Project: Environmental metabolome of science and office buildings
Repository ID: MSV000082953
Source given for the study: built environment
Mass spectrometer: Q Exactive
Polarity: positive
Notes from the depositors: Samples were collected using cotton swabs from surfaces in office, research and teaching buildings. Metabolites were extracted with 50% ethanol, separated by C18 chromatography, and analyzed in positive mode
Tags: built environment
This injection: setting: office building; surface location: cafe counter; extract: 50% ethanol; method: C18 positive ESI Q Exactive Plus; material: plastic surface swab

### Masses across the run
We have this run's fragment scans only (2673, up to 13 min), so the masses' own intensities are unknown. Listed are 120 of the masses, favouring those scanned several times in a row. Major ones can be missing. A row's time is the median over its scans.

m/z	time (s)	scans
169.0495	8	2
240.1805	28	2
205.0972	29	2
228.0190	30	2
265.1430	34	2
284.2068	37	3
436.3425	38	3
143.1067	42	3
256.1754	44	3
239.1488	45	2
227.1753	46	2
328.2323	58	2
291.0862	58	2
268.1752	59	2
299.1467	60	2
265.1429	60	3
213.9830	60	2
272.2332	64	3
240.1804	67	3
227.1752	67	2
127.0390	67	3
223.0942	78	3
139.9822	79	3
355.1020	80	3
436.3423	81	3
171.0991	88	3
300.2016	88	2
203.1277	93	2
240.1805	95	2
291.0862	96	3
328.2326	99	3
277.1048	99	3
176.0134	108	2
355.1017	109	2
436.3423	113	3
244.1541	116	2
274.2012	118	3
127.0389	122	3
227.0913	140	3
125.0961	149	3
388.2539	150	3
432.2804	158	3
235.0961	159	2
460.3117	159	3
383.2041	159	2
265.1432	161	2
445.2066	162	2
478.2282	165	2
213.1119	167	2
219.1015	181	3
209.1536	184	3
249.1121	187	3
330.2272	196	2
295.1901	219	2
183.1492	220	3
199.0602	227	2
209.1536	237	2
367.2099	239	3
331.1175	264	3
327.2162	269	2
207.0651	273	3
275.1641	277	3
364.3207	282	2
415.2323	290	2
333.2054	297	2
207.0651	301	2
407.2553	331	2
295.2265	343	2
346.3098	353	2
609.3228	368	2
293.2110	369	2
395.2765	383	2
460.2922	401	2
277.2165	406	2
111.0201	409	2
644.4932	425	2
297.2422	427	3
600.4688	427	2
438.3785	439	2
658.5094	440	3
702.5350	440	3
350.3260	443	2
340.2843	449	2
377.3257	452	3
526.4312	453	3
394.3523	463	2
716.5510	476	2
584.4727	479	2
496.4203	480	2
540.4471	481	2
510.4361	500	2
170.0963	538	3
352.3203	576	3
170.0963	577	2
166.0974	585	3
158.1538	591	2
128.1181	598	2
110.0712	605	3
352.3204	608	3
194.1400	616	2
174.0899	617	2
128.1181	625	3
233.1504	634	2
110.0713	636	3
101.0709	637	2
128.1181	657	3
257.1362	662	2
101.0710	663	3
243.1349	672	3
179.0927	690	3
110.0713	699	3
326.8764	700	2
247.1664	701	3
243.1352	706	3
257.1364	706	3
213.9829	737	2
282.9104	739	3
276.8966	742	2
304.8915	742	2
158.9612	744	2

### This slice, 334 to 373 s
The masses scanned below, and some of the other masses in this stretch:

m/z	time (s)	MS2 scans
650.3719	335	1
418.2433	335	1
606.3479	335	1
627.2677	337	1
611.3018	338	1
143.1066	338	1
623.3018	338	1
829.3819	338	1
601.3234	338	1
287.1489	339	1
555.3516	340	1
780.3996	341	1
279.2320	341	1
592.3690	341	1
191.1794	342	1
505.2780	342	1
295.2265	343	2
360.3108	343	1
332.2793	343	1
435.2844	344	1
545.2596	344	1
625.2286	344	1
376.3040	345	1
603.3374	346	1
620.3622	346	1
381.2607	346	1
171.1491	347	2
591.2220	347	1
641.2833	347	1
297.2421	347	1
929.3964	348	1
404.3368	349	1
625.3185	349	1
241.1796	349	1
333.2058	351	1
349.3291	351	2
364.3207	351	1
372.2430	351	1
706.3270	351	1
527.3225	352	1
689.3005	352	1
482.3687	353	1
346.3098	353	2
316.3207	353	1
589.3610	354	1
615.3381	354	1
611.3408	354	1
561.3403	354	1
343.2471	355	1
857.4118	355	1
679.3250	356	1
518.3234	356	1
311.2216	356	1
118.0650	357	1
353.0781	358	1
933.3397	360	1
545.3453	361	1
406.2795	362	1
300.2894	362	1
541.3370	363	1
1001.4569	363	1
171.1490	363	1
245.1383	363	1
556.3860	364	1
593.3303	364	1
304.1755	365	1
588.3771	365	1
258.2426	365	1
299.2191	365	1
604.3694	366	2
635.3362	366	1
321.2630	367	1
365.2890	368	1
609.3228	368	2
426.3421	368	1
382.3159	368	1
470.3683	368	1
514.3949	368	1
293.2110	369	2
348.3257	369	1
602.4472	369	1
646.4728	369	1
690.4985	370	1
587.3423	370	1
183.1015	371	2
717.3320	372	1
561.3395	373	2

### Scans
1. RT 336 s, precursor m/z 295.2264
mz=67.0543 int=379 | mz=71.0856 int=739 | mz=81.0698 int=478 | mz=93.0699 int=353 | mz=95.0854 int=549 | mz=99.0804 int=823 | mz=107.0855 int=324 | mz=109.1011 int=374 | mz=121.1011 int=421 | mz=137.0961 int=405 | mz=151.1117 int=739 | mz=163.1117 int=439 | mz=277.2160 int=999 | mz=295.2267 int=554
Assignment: Ion formula C18H31O3+; adduct and structure open.
Assigned peaks:
- 295.2267 = C18H31O3+ (precursor)
- 277.2160 = C18H29O2+ loss of H2O
- 163.1117 = C11H15O+
- 151.1117 = C10H15O+
- 137.0961 = C9H13O+
- 121.1011 = C9H13+
- 109.1011 = C8H13+
- 107.0855 = C8H11+
- 99.0804 = C6H11O+
- 95.0854 = C7H11+
- 93.0699 = C7H9+
- 81.0698 = C6H9+
- 71.0856 = C5H11+
- 67.0543 = C5H7+

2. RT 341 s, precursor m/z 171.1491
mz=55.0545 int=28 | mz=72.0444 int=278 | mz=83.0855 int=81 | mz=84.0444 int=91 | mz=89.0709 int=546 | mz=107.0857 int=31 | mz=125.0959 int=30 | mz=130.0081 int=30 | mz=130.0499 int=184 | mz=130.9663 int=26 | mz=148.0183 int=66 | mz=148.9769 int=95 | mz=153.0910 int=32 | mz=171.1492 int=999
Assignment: Likely formula C9H18N2O ([M+H]+, ion C9H19N2O+).
Assigned peaks:
- 171.1492 = C9H19N2O+ (precursor)
- 125.0959 = C8H13O+ loss of CH6N2
- 107.0857 = C8H11+
- 89.0709 = C3H9N2O+ loss of C6H10
- 84.0444 = C4H6NO+ loss of C5H13N
- 83.0855 = C6H11+ loss of C3H8N2O
- 72.0444 = C3H6NO+ loss of C6H13N
- 55.0545 = C4H7+
Possible structures for C9H18N2O [M+H]+ (probability):
- 3-Cyclohexyl-1,1-dimethylurea, CN(C)C(=O)NC1CCCCC1, p=0.14
- not listed, p=0.86

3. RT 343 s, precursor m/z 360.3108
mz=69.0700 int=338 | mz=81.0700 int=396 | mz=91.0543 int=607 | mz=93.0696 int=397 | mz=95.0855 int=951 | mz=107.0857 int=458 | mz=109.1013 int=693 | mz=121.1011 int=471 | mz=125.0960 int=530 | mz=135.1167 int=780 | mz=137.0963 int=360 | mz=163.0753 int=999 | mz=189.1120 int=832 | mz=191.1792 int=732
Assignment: Tentative composition C20H42NO4+.
Assigned peaks:
- 191.1792 = C14H23+
- 189.1120 = C9H17O4+
- 137.0963 = C9H13O+
- 135.1167 = C10H15+
- 125.0960 = C8H13O+
- 121.1011 = C9H13+
- 109.1013 = C8H13+
- 107.0857 = C8H11+
- 95.0855 = C7H11+
- 93.0696 = C7H9+
- 91.0543 = C7H7+
- 81.0700 = C6H9+
- 69.0700 = C5H9+

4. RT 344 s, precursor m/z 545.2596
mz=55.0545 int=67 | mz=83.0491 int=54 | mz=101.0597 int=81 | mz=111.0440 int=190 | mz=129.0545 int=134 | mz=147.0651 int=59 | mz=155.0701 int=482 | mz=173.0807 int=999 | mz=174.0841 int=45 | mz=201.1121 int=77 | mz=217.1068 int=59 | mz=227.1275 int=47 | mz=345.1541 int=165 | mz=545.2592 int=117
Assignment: Tentative composition C26H41O12+.
Assigned peaks:
- 545.2592 = C26H41O12+ (precursor)
- 345.1541 = C16H25O8+
- 227.1275 = C12H19O4+
- 217.1068 = C10H17O5+
- 201.1121 = C10H17O4+
- 173.0807 = C8H13O4+
- 155.0701 = C8H11O3+
- 147.0651 = C6H11O4+
- 129.0545 = C6H9O3+
- 111.0440 = C6H7O2+
- 101.0597 = C5H9O2+
- 83.0491 = C5H7O+
- 55.0545 = C4H7+

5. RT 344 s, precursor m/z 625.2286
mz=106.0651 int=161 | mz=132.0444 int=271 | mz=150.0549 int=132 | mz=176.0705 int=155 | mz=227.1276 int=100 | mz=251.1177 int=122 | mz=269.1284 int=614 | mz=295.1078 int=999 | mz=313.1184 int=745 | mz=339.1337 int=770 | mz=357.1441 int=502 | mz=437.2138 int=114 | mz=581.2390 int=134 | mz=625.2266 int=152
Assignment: Tentative composition C34H33N4O8+.
Assigned peaks:
- 625.2266 = C34H33N4O8+ (precursor)
- 581.2390 = C33H33N4O6+ loss of CO2
- 437.2138 = C33H27N+•
- 357.1441 = C19H21N2O5+
- 339.1337 = C19H19N2O4+
- 313.1184 = C17H17N2O4+
- 295.1078 = C17H15N2O3+
- 269.1284 = C16H17N2O2+
- 251.1177 = C16H15N2O+
- 227.1276 = C12H19O4+
- 176.0705 = C10H10NO2+
- 150.0549 = C8H8NO2+
- 132.0444 = C8H6NO+
- 106.0651 = C7H8N+

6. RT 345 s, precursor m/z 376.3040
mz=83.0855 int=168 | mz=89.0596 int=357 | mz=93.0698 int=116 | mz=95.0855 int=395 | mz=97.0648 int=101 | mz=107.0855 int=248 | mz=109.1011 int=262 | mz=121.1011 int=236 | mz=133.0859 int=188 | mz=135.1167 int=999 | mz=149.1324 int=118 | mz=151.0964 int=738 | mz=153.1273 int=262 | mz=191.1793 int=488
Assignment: Likely formula C20H38O5 ([M+NH4]+, ion C20H42NO5+).
Assigned peaks:
- 191.1793 = C14H23+
- 153.1273 = C10H17O+
- 151.0964 = C6H15O4+
- 149.1324 = C11H17+
- 135.1167 = C10H15+
- 121.1011 = C9H13+
- 109.1011 = C8H13+
- 107.0855 = C8H11+
- 97.0648 = C6H9O+
- 95.0855 = C7H11+
- 93.0698 = C7H9+
- 83.0855 = C6H11+

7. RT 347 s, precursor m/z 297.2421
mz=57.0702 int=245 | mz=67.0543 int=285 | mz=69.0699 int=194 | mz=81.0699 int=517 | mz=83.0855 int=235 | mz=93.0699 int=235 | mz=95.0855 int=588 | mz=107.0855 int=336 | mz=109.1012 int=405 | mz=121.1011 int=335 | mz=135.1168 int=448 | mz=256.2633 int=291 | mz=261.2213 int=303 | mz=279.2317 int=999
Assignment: A weak lead: FA 18:2;O, C18H32O3, [M+H]+.
Assigned peaks:
- 279.2317 = C18H31O2+ loss of H2O
- 261.2213 = C18H29O+ loss of 2 H2O
- 135.1168 = C10H15+
- 121.1011 = C9H13+
- 109.1012 = C8H13+
- 107.0855 = C8H11+
- 95.0855 = C7H11+
- 93.0699 = C7H9+
- 83.0855 = C6H11+
- 81.0699 = C6H9+
- 69.0699 = C5H9+
- 67.0543 = C5H7+
- 57.0702 = C4H9+

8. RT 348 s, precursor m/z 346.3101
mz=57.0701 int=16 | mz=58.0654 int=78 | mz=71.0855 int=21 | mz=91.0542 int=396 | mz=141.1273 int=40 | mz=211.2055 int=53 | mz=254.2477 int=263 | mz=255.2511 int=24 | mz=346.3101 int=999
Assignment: Likely formula C23H40NO ([M]+, ion C23H40NO+). Likely class: Benzene and substituted derivatives.
Assigned peaks:
- 346.3101 = C23H40NO+ (precursor)
- 254.2477 = C16H32NO+ loss of C7H8
- 211.2055 = C14H27O+
- 141.1273 = C9H17O+
- 91.0542 = C7H7+
- 71.0855 = C5H11+
- 58.0654 = C3H8N+
- 57.0701 = C4H9+
Possible structures for C23H40NO [M]+ (probability):
- CC(=O)CCCCCCCCCCCC[N+](C)(C)Cc1ccccc1, p=0.06
- CCCCCCCCCCCC(=O)CC[N+](C)(C)Cc1ccccc1 (in silico), p=0.04
- CCCCCCCCC(=O)CCCCC[N+](C)(C)Cc1ccccc1 (in silico), p=0.03
- not listed, p=0.87

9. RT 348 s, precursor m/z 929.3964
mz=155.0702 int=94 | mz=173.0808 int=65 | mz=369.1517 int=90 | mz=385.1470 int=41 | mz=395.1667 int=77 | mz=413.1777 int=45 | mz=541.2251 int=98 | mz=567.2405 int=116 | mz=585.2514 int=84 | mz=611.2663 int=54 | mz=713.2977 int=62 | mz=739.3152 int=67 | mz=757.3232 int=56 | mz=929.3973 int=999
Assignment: By mass alone: 173.0808 C8H13O4+, 155.0702 C8H11O3+. Formula: undetermined. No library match.

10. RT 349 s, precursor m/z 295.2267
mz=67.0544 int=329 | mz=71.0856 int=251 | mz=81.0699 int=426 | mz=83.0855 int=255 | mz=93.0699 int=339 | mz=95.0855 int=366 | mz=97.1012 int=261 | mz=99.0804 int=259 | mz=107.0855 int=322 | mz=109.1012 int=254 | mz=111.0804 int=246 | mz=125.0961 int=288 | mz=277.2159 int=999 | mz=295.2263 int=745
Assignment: Ion formula C18H31O3+; adduct and structure open.
Assigned peaks:
- 295.2263 = C18H31O3+ (precursor)
- 277.2159 = C18H29O2+ loss of H2O
- 125.0961 = C8H13O+
- 111.0804 = C7H11O+
- 109.1012 = C8H13+
- 107.0855 = C8H11+
- 99.0804 = C6H11O+
- 97.1012 = C7H13+
- 95.0855 = C7H11+
- 93.0699 = C7H9+
- 83.0855 = C6H11+
- 81.0699 = C6H9+
- 71.0856 = C5H11+
- 67.0544 = C5H7+

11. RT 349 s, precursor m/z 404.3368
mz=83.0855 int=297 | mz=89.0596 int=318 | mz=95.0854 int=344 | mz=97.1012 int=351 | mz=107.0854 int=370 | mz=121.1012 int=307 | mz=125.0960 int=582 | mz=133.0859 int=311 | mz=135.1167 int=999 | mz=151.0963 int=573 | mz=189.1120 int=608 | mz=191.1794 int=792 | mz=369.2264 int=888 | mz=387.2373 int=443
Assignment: By mass alone: 151.0963 C6H15O4+, 135.1167 C10H15+, 133.0859 C6H13O3+, 125.0960 C8H13O+, 121.1012 C9H13+, 107.0854 C8H11+, 97.1012 C7H13+, 95.0854 C7H11+, 89.0596 C4H9O2+, 83.0855 C6H11+. Possible markers: 133.0859 (polyethylene glycol unit), 89.0596 (polyethylene glycol unit). Formula: undetermined. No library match.

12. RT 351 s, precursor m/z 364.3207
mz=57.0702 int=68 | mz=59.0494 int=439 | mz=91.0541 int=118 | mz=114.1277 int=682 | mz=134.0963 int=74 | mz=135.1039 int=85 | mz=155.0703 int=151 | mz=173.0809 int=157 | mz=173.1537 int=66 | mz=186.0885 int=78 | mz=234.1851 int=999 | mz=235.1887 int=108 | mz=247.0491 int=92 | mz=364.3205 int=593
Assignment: Tentative composition C23H42NO2+.
Assigned peaks:
- 364.3205 = C23H42NO2+ (precursor)
- 234.1851 = C15H24NO+
- 173.1537 = C10H21O2+
- 134.0963 = C9H12N+
- 114.1277 = C7H16N+
- 91.0541 = C7H7+
- 59.0494 = C3H7O+
- 57.0702 = C4H9+

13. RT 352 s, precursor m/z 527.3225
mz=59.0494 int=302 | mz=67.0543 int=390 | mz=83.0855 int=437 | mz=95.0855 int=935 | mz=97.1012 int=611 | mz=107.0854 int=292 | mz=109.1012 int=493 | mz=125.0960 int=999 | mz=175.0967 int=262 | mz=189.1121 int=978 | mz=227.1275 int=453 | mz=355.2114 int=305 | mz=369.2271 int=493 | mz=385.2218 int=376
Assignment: Tentative formulas, best first: C28H47O9+, score 0.52; C29H43N4O5+, score 0.31. Under C28H47O9+: fragments: 385.2218 C20H33O7+, 369.2271 C20H33O6+, 355.2114 C19H31O6+, 227.1275 C12H19O4+, 189.1121 C9H17O4+, 175.0967 C8H15O4+, 125.0960 C8H13O+, 109.1012 C8H13+, 107.0854 C8H11+, 97.1012 C7H13+, 95.0855 C7H11+, 83.0855 C6H11+, 67.0543 C5H7+, 59.0494 C3H7O+. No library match.

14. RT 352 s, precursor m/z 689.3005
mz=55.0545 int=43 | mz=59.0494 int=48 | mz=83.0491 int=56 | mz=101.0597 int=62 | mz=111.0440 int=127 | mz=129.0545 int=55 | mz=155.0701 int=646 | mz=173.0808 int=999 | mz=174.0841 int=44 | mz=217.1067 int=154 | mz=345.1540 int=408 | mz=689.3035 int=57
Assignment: Tentative composition C32H49O16+.
Assigned peaks:
- 689.3035 = C32H49O16+ (precursor)
- 345.1540 = C16H25O8+
- 217.1067 = C10H17O5+
- 173.0808 = C8H13O4+
- 155.0701 = C8H11O3+
- 129.0545 = C6H9O3+
- 111.0440 = C6H7O2+
- 101.0597 = C5H9O2+
- 83.0491 = C5H7O+
- 59.0494 = C3H7O+
- 55.0545 = C4H7+

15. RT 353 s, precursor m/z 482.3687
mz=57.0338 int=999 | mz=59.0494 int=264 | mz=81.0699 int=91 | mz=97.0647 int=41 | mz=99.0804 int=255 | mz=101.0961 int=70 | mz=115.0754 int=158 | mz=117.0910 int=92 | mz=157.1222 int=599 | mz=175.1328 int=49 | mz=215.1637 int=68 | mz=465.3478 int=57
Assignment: Likely formula C24H48O8 ([M+NH4]+, ion C24H52NO8+).
Assigned peaks:
- 215.1637 = C12H23O3+
- 175.1328 = C9H19O3+
- 157.1222 = C9H17O2+
- 117.0910 = C6H13O2+
- 115.0754 = C6H11O2+
- 101.0961 = C6H13O+
- 99.0804 = C6H11O+
- 97.0647 = C6H9O+
- 81.0699 = C6H9+
- 59.0494 = C3H7O+
- 57.0338 = C3H5O+
Possible structures for C24H48O8 [M+NH4]+ (probability):
- C=CCOCC(C)OCC(C)OCC(C)OCC(C)OCC(C)OCC(C)OCC(C)O (in silico), p=0.10
- 1,5,9,13,17,21,25,29-octaoxacyclodotriacontane, C1COCCCOCCCOCCCOCCCOCCCOCCCOCCCOC1, p=0.08
- not listed, p=0.82

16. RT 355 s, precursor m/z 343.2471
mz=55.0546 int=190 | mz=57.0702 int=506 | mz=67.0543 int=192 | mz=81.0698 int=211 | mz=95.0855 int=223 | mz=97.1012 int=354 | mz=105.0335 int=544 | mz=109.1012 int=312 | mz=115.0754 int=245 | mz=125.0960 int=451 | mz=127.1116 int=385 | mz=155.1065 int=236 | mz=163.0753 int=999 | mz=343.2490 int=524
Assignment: Tentative composition C19H35O5+.
Assigned peaks:
- 343.2490 = C19H35O5+ (precursor)
- 163.0753 = C10H11O2+
- 155.1065 = C9H15O2+
- 127.1116 = C8H15O+
- 125.0960 = C8H13O+
- 115.0754 = C6H11O2+
- 109.1012 = C8H13+
- 105.0335 = C7H5O+
- 97.1012 = C7H13+
- 95.0855 = C7H11+
- 81.0698 = C6H9+
- 67.0543 = C5H7+
- 57.0702 = C4H9+
- 55.0546 = C4H7+

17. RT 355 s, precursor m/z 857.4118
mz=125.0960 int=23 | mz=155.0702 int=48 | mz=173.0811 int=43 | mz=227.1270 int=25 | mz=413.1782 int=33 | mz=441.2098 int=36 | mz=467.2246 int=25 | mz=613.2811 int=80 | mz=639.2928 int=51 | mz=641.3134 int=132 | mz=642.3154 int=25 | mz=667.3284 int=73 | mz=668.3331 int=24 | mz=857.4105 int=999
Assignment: By mass alone: 173.0811 C8H13O4+, 155.0702 C8H11O3+, 125.0960 C8H13O+. Formula: undetermined. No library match.

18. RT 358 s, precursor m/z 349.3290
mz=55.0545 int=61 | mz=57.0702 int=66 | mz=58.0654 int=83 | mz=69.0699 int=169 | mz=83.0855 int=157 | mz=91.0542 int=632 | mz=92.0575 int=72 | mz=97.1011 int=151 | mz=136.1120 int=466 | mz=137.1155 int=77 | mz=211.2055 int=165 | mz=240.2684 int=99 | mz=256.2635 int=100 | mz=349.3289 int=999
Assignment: Tentative composition C23H42NO+. The selected precursor is its M+1 isotope peak.

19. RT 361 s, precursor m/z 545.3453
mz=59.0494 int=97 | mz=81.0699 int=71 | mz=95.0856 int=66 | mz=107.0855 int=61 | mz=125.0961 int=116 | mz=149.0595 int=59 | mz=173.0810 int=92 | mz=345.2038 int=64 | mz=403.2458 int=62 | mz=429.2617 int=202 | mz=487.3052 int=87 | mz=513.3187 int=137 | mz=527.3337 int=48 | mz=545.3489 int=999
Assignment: Losses from the precursor: H2O to 527.3337, CH4O to 513.3187. By mass alone: 173.0810 C8H13O4+, 125.0961 C8H13O+, 107.0855 C8H11+, 95.0856 C7H11+, 81.0699 C6H9+, 59.0494 C3H7O+. Tentative formulas, best first: C30H50NaO7+, score 0.36. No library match.

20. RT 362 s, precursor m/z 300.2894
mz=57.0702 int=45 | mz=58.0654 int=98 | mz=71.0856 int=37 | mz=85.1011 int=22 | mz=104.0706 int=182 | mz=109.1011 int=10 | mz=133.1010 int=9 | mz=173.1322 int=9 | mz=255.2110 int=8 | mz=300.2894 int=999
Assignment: Ion formula C18H38NO2+; adduct and structure open.
Assigned peaks:
- 300.2894 = C18H38NO2+ (precursor)
- 133.1010 = C10H13+
- 109.1011 = C8H13+
- 104.0706 = C4H10NO2+
- 85.1011 = C6H13+
- 71.0856 = C5H11+
- 58.0654 = C3H8N+
- 57.0702 = C4H9+
Possible structures (probability):
- laurcetium, CCCCCCCCCCCC[N+](C)(C)CC(=O)OCC as [M]+, p=0.06
- carboxymethyl-dimethyl-tetradecylazanium, CCCCCCCCCCCCCC[N+](C)(C)CC(=O)O as [M+H]+, p=0.04
- not listed, p=0.90

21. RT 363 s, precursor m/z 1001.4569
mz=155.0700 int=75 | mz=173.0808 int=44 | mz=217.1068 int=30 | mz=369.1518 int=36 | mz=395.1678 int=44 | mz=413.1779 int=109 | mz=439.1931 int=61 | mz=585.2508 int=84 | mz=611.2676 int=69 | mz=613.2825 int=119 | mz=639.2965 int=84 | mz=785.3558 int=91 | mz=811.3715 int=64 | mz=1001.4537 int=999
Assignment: By mass alone: 173.0808 C8H13O4+, 155.0700 C8H11O3+. Formula: undetermined. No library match.

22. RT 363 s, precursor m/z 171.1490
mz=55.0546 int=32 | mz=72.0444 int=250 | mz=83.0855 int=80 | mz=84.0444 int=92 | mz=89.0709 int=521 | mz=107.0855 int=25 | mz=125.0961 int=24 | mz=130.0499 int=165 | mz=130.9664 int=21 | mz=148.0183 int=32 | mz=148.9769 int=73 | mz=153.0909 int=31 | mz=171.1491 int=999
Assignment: Likely formula C9H18N2O ([M+H]+, ion C9H19N2O+).
Assigned peaks:
- 171.1491 = C9H19N2O+ (precursor)
- 125.0961 = C8H13O+ loss of CH6N2
- 107.0855 = C8H11+
- 89.0709 = C3H9N2O+ loss of C6H10
- 84.0444 = C4H6NO+ loss of C5H13N
- 83.0855 = C6H11+ loss of C3H8N2O
- 72.0444 = C3H6NO+ loss of C6H13N
- 55.0546 = C4H7+
Possible structures for C9H18N2O [M+H]+ (probability):
- 3-Cyclohexyl-1,1-dimethylurea, CN(C)C(=O)NC1CCCCC1, p=0.14
- not listed, p=0.86

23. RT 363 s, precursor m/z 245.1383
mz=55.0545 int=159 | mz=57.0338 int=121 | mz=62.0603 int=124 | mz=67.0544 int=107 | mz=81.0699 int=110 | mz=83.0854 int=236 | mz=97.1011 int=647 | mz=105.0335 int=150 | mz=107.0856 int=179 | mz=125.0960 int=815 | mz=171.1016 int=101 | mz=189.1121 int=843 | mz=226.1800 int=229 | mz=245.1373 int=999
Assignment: Ion formula C12H21O5+; adduct and structure open.
Assigned peaks:
- 245.1373 = C12H21O5+ (precursor)
- 189.1121 = C9H17O4+ loss of C3H4O
- 171.1016 = C9H15O3+ loss of C3H6O2
- 125.0960 = C8H13O+
- 107.0856 = C8H11+
- 105.0335 = C7H5O+
- 97.1011 = C7H13+
- 83.0854 = C6H11+
- 81.0699 = C6H9+
- 67.0544 = C5H7+
- 57.0338 = C3H5O+
- 55.0545 = C4H7+

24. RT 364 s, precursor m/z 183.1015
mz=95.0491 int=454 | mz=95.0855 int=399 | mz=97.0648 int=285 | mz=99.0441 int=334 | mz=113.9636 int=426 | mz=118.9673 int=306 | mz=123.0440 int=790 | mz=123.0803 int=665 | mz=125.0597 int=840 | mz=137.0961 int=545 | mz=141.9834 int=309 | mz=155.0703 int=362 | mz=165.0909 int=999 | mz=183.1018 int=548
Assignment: Likely formula C10H14O3 ([M+H]+, ion C10H15O3+).
Assigned peaks:
- 183.1018 = C10H15O3+ (precursor)
- 165.0909 = C10H13O2+ loss of H2O
- 155.0703 = C8H11O3+ loss of C2H4
- 137.0961 = C9H13O+ loss of CH2O2
- 125.0597 = C7H9O2+ loss of C3H6O
- 123.0803 = C8H11O+ loss of C2H4O2
- 123.0440 = C7H7O2+ loss of C3H8O
- 99.0441 = C5H7O2+ loss of C5H8O
- 97.0648 = C6H9O+ loss of C4H6O2
- 95.0855 = C7H11+ loss of C3H4O3
- 95.0491 = C6H7O+ loss of C4H8O2

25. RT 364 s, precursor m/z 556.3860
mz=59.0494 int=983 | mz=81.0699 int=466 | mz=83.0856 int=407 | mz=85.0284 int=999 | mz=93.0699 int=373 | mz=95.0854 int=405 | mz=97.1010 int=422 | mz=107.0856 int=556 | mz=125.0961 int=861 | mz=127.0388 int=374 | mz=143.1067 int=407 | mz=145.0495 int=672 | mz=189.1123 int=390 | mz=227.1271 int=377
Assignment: Likely formula C30H50O8 ([M+NH4]+, ion C30H54NO8+). Another ion of the same compound would help confirm this.
Assigned peaks:
- 227.1271 = C12H19O4+
- 189.1123 = C9H17O4+
- 145.0495 = C6H9O4+
- 143.1067 = C8H15O2+
- 127.0388 = C6H7O3+
- 125.0961 = C8H13O+
- 107.0856 = C8H11+
- 97.1010 = C7H13+
- 95.0854 = C7H11+
- 93.0699 = C7H9+
- 85.0284 = C4H5O2+
- 83.0856 = C6H11+
- 81.0699 = C6H9+
- 59.0494 = C3H7O+

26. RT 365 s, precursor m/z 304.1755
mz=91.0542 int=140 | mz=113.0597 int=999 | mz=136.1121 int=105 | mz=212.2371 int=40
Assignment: Tentatively C=C(C)C(=O)OCCOCCOCCOC(=O)C(=C)C or a related isomer (C14H22O6, [M+NH4]+). Likely class: Carboxylic acids and derivatives.
Assigned peaks:
- 113.0597 = C6H9O2+
- 91.0542 = C7H7+
Possible structures for C14H22O6 [M+NH4]+ (probability):
- C=C(C)C(=O)OCCOCCOCCOC(=O)C(=C)C, p=0.47
- not listed, p=0.53

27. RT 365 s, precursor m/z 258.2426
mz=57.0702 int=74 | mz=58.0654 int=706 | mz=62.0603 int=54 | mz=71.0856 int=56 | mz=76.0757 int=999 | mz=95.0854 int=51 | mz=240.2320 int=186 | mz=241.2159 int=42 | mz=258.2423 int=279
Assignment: Likely formula C15H31NO2 ([M+H]+, ion C15H32NO2+). Likely class: Fatty Acyls.
Assigned peaks:
- 258.2423 = C15H32NO2+ (precursor)
- 241.2159 = C15H29O2+ loss of NH3
- 240.2320 = C15H30NO+ loss of H2O
- 95.0854 = C7H11+
- 76.0757 = C3H10NO+
- 71.0856 = C5H11+
- 62.0603 = C2H8NO+
- 58.0654 = C3H8N+
- 57.0702 = C4H9+

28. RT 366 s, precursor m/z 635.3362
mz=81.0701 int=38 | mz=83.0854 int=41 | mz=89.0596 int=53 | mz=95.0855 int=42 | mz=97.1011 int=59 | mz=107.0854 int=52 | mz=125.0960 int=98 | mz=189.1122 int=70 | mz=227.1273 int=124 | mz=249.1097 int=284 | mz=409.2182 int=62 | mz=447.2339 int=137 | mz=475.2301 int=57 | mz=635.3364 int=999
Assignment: By mass alone: 125.0960 C8H13O+, 107.0854 C8H11+, 97.1011 C7H13+, 95.0855 C7H11+, 89.0596 C4H9O2+, 83.0854 C6H11+, 81.0701 C6H9+. Possible markers: 89.0596 (polyethylene glycol unit). Formula: undetermined. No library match.

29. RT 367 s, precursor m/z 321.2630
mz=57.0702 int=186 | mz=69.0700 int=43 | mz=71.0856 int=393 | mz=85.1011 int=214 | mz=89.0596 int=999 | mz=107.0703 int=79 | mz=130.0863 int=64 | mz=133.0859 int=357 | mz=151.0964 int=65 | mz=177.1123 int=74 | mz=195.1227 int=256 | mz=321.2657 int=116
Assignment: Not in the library, but it fragments like 3,6,9,12-Tetraoxatetracosan-1-ol (CCCCCCCCCCCCOCCOCCOCCOCCO) offset by -42.0470 = -C3H6. Ion C17H37O5+, neutral C17H36O5. Reads as C3H6 fewer (shorter chain). The link is tentative.
Assigned peaks:
- 321.2657 = C17H37O5+ (precursor)
- 195.1227 = C8H19O5+
- 151.0964 = C6H15O4+
- 107.0703 = C4H11O3+
- 85.1011 = C6H13+
- 71.0856 = C5H11+
- 69.0700 = C5H9+
- 57.0702 = C4H9+

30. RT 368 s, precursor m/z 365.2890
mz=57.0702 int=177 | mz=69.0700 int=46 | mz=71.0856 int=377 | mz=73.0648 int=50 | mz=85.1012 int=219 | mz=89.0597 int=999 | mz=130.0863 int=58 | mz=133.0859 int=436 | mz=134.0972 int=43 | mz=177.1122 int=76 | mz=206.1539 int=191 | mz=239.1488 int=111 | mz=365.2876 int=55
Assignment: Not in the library, but it fragments like Laureth-5 (CCCCCCCCCCCCOCCOCCOCCOCCOCCO) offset by -42.0470 = -C3H6. Likely C19H40O6, observed as [M+H]+. Reads as C3H6 fewer (shorter chain). The link is tentative.
Assigned peaks:
- 365.2876 = C19H41O6+ (precursor)
- 239.1488 = C10H23O6+
- 177.1122 = C8H17O4+
- 133.0859 = C6H13O3+
- 89.0597 = C4H9O2+
- 85.1012 = C6H13+
- 73.0648 = C4H9O+
- 71.0856 = C5H11+
- 69.0700 = C5H9+
- 57.0702 = C4H9+

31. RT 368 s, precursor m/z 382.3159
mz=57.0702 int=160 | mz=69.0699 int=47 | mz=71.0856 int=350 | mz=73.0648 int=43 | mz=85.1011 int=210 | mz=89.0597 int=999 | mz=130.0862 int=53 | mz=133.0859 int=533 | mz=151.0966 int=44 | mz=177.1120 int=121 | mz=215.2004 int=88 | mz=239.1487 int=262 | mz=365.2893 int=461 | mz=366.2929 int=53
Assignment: Comes out with scan 30, and together they fit one molecule, C19H40O6, as [M+H]+ there and [M+NH4]+ here. Tentatively 3,6,9,12,15-Pentaoxatetracosan-1-ol, CCCCCCCCCOCCOCCOCCOCCOCCO or a related isomer (C19H40O6, [M+NH4]+). Likely class: Organooxygen compounds.
Assigned peaks:
- 365.2893 = C19H41O6+ loss of NH3
- 239.1487 = C10H23O6+
- 177.1120 = C8H17O4+
- 151.0966 = C6H15O4+
- 133.0859 = C6H13O3+
- 89.0597 = C4H9O2+
- 85.1011 = C6H13+
- 73.0648 = C4H9O+
- 71.0856 = C5H11+
- 69.0699 = C5H9+
- 57.0702 = C4H9+
Possible structures for C19H40O6 [M+NH4]+ (probability):
- 3,6,9,12,15-Pentaoxatetracosan-1-ol, CCCCCCCCCOCCOCCOCCOCCOCCO, p=0.31
- CC(C)CCCCCCOCCOCCOCCOCCOCCO, p=0.06
- CCC(C)CCCCCOCCOCCOCCOCCOCCO, p=0.05
- not listed, p=0.58

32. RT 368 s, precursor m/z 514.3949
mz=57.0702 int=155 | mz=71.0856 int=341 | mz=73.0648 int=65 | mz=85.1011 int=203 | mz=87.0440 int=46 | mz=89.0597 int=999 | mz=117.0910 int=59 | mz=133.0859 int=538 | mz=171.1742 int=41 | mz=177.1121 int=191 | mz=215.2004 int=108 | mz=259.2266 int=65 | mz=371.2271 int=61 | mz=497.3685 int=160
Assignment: Likely formula C25H52O9 ([M+NH4]+, ion C25H56NO9+). Likely class: Organooxygen compounds.
Assigned peaks:
- 497.3685 = C25H53O9+ loss of NH3
- 371.2271 = C16H35O9+
- 259.2266 = C15H31O3+
- 215.2004 = C13H27O2+
- 177.1121 = C8H17O4+
- 171.1742 = C11H23O+
- 133.0859 = C6H13O3+
- 117.0910 = C6H13O2+
- 89.0597 = C4H9O2+
- 87.0440 = C4H7O2+
- 85.1011 = C6H13+
- 73.0648 = C4H9O+
- 71.0856 = C5H11+
- 57.0702 = C4H9+
Possible structures for C25H52O9 [M+NH4]+ (probability):
- CCCCCCCCCOCCOCCOCCOCCOCCOCCOCCOCCO, p=0.46
- CC(C)CCCCCCOCCOCCOCCOCCOCCOCCOCCOCCO (in silico), p=0.03
- not listed, p=0.51

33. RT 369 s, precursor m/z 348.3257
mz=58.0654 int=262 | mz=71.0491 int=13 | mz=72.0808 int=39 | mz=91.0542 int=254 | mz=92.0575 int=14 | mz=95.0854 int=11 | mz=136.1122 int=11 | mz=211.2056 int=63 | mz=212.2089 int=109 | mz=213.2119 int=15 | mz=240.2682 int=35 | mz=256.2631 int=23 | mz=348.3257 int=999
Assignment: Likely formula C23H42NO ([M]+, ion C23H42NO+). Likely class: Benzene and substituted derivatives.
Assigned peaks:
- 348.3257 = C23H42NO+ (precursor)
- 256.2631 = C16H34NO+ loss of C7H8
- 240.2682 = C16H34N+
- 211.2056 = C14H27O+
- 136.1122 = C9H14N+
- 95.0854 = C7H11+
- 91.0542 = C7H7+
- 72.0808 = C4H10N+
- 71.0491 = C4H7O+
- 58.0654 = C3H8N+
Possible structures for C23H42NO [M]+ (probability):
- CCCCCCCCCCCCC(O)C[N+](C)(C)Cc1ccccc1 (in silico), p=0.14
- CCCCCCCCCCCC(O)CC[N+](C)(C)Cc1ccccc1 (in silico), p=0.07
- not listed, p=0.79

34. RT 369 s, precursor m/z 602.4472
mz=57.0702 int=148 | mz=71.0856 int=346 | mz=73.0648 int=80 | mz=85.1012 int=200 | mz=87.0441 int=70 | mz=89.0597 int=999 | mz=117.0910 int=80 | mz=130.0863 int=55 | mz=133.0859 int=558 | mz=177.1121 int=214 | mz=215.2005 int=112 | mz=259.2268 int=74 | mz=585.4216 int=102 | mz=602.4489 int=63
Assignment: Ion formula C29H64NO11+; adduct and structure open. Likely class: Organooxygen compounds.
Assigned peaks:
- 602.4489 = C29H64NO11+ (precursor)
- 585.4216 = C29H61O11+ loss of NH3
- 259.2268 = C15H31O3+
- 215.2005 = C13H27O2+
- 177.1121 = C8H17O4+
- 133.0859 = C6H13O3+
- 117.0910 = C6H13O2+
- 89.0597 = C4H9O2+
- 87.0441 = C4H7O2+
- 85.1012 = C6H13+
- 73.0648 = C4H9O+
- 71.0856 = C5H11+
- 57.0702 = C4H9+

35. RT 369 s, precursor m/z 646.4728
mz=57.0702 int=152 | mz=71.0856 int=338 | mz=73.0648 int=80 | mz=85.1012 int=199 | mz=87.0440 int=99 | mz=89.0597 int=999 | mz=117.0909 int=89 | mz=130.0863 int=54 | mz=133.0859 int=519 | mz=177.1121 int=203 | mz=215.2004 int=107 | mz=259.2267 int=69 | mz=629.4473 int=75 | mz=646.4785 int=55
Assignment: Ion formula C31H68NO12+; adduct and structure open. Likely class: Organooxygen compounds.
Assigned peaks:
- 646.4785 = C31H68NO12+ (precursor)
- 629.4473 = C31H65O12+ loss of NH3
- 259.2267 = C15H31O3+
- 215.2004 = C13H27O2+
- 177.1121 = C8H17O4+
- 133.0859 = C6H13O3+
- 117.0909 = C6H13O2+
- 89.0597 = C4H9O2+
- 87.0440 = C4H7O2+
- 85.1012 = C6H13+
- 73.0648 = C4H9O+
- 71.0856 = C5H11+
- 57.0702 = C4H9+

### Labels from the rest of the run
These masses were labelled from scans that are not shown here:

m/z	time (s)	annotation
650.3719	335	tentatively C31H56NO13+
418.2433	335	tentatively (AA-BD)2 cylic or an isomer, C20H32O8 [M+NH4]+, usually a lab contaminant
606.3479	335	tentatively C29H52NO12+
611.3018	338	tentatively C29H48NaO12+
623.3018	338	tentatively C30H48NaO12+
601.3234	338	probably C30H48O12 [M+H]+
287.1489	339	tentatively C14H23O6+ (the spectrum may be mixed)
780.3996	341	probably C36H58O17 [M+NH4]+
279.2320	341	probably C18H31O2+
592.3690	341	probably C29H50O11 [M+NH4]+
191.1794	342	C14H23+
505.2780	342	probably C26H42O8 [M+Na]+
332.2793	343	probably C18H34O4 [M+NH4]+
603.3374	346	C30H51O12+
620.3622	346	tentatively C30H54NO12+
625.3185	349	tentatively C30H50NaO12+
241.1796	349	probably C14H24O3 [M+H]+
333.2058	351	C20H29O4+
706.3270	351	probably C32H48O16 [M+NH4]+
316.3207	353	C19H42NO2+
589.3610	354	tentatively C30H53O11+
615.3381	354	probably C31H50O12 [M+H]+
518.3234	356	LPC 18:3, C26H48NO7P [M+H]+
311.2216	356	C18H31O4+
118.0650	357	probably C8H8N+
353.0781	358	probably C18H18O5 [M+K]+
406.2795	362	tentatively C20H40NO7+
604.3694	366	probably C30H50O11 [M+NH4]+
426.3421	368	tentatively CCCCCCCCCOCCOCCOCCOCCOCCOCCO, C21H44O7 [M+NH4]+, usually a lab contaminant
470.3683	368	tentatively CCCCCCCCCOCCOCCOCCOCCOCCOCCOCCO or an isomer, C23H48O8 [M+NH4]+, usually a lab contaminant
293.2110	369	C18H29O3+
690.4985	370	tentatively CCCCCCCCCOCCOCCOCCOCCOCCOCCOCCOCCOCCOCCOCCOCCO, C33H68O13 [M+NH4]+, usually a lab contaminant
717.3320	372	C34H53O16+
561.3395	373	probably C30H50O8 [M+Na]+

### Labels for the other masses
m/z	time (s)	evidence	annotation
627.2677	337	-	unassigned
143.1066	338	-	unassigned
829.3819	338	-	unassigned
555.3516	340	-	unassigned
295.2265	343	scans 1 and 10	C18H31O3+
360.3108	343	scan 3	tentatively C20H42NO4+
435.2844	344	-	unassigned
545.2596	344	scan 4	tentatively C26H41O12+
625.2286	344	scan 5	tentatively C34H33N4O8+
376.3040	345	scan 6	probably C20H38O5 [M+NH4]+
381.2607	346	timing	probably [M+Na]+ of the molecule that gives 376.3040 (C20H38O5)
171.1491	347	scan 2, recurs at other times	probably C9H18N2O [M+H]+ (perhaps background, or a peak's tail)
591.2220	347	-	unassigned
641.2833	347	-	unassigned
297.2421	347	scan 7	tentatively FA 18:2;O, C18H32O3 [M+H]+
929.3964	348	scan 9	unassigned
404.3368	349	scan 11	unassigned
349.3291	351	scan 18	perhaps an isotope peak of C23H42NO+
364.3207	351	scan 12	tentatively C23H42NO2+
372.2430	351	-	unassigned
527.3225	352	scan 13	unassigned
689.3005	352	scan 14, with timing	probably [M+H]+ of the molecule that gives 706.3270 (C32H48O16)
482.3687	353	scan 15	probably C24H48O8 [M+NH4]+
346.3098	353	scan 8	probably C23H40NO [M]+
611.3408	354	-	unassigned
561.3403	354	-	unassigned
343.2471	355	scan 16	tentatively C19H35O5+
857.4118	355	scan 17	unassigned
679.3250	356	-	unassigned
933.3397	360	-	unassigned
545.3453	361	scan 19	unassigned
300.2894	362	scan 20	C18H38NO2+
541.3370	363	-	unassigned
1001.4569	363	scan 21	unassigned
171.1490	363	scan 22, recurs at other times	probably C9H18N2O [M+H]+ (perhaps background, or a peak's tail)
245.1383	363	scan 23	C12H21O5+
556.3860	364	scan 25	probably C30H50O8 [M+NH4]+
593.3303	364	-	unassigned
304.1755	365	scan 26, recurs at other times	tentatively C=C(C)C(=O)OCCOCCOCCOC(=O)C(=C)C or an isomer, C14H22O6 [M+NH4]+, usually a lab contaminant (perhaps background, or a peak's tail)
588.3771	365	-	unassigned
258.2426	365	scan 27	probably C15H31NO2 [M+H]+
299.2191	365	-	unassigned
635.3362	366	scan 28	unassigned
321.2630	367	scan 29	C17H37O5+
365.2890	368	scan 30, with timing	probably [M+H]+ of the molecule that gives 382.3159 (tentatively 3,6,9,12,15-Pentaoxatetracosan-1-ol or an isomer), usually a lab contaminant
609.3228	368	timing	probably [M+Na]+ of the molecule that gives 604.3694 (C30H50O11)
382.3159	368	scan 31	tentatively 3,6,9,12,15-Pentaoxatetracosan-1-ol or an isomer, C19H40O6 [M+NH4]+, usually a lab contaminant
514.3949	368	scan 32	probably C25H52O9 [M+NH4]+, in a PEG-type series, so probably a contaminant
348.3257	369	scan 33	probably C23H42NO [M]+
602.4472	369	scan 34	C29H64NO11+, in a PEG-type series, so probably a contaminant
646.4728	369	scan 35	C31H68NO12+, in a PEG-type series, so probably a contaminant
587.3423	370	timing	probably [M+H]+ of the molecule that gives 604.3694 (C30H50O11)
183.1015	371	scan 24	probably C10H14O3 [M+H]+

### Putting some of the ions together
- At 345 s, 2 masses probably come from one molecule, C20H38O5: 376.3040 [M+NH4]+ and 381.2607 [M+Na]+.
- At 351 s, 2 masses probably come from one molecule, C32H48O16: 706.3270 [M+NH4]+ and 689.3005 [M+H]+.
- At 366 s, 3 masses probably come from one molecule, C30H50O11: 604.3694 [M+NH4]+, 587.3423 [M+H]+ and 609.3228 [M+Na]+.
- At 368 s, 2 masses probably come from one molecule, tentatively 3,6,9,12,15-Pentaoxatetracosan-1-ol or an isomer (C19H40O6), usually a lab contaminant: 382.3159 [M+NH4]+ and 365.2890 [M+H]+.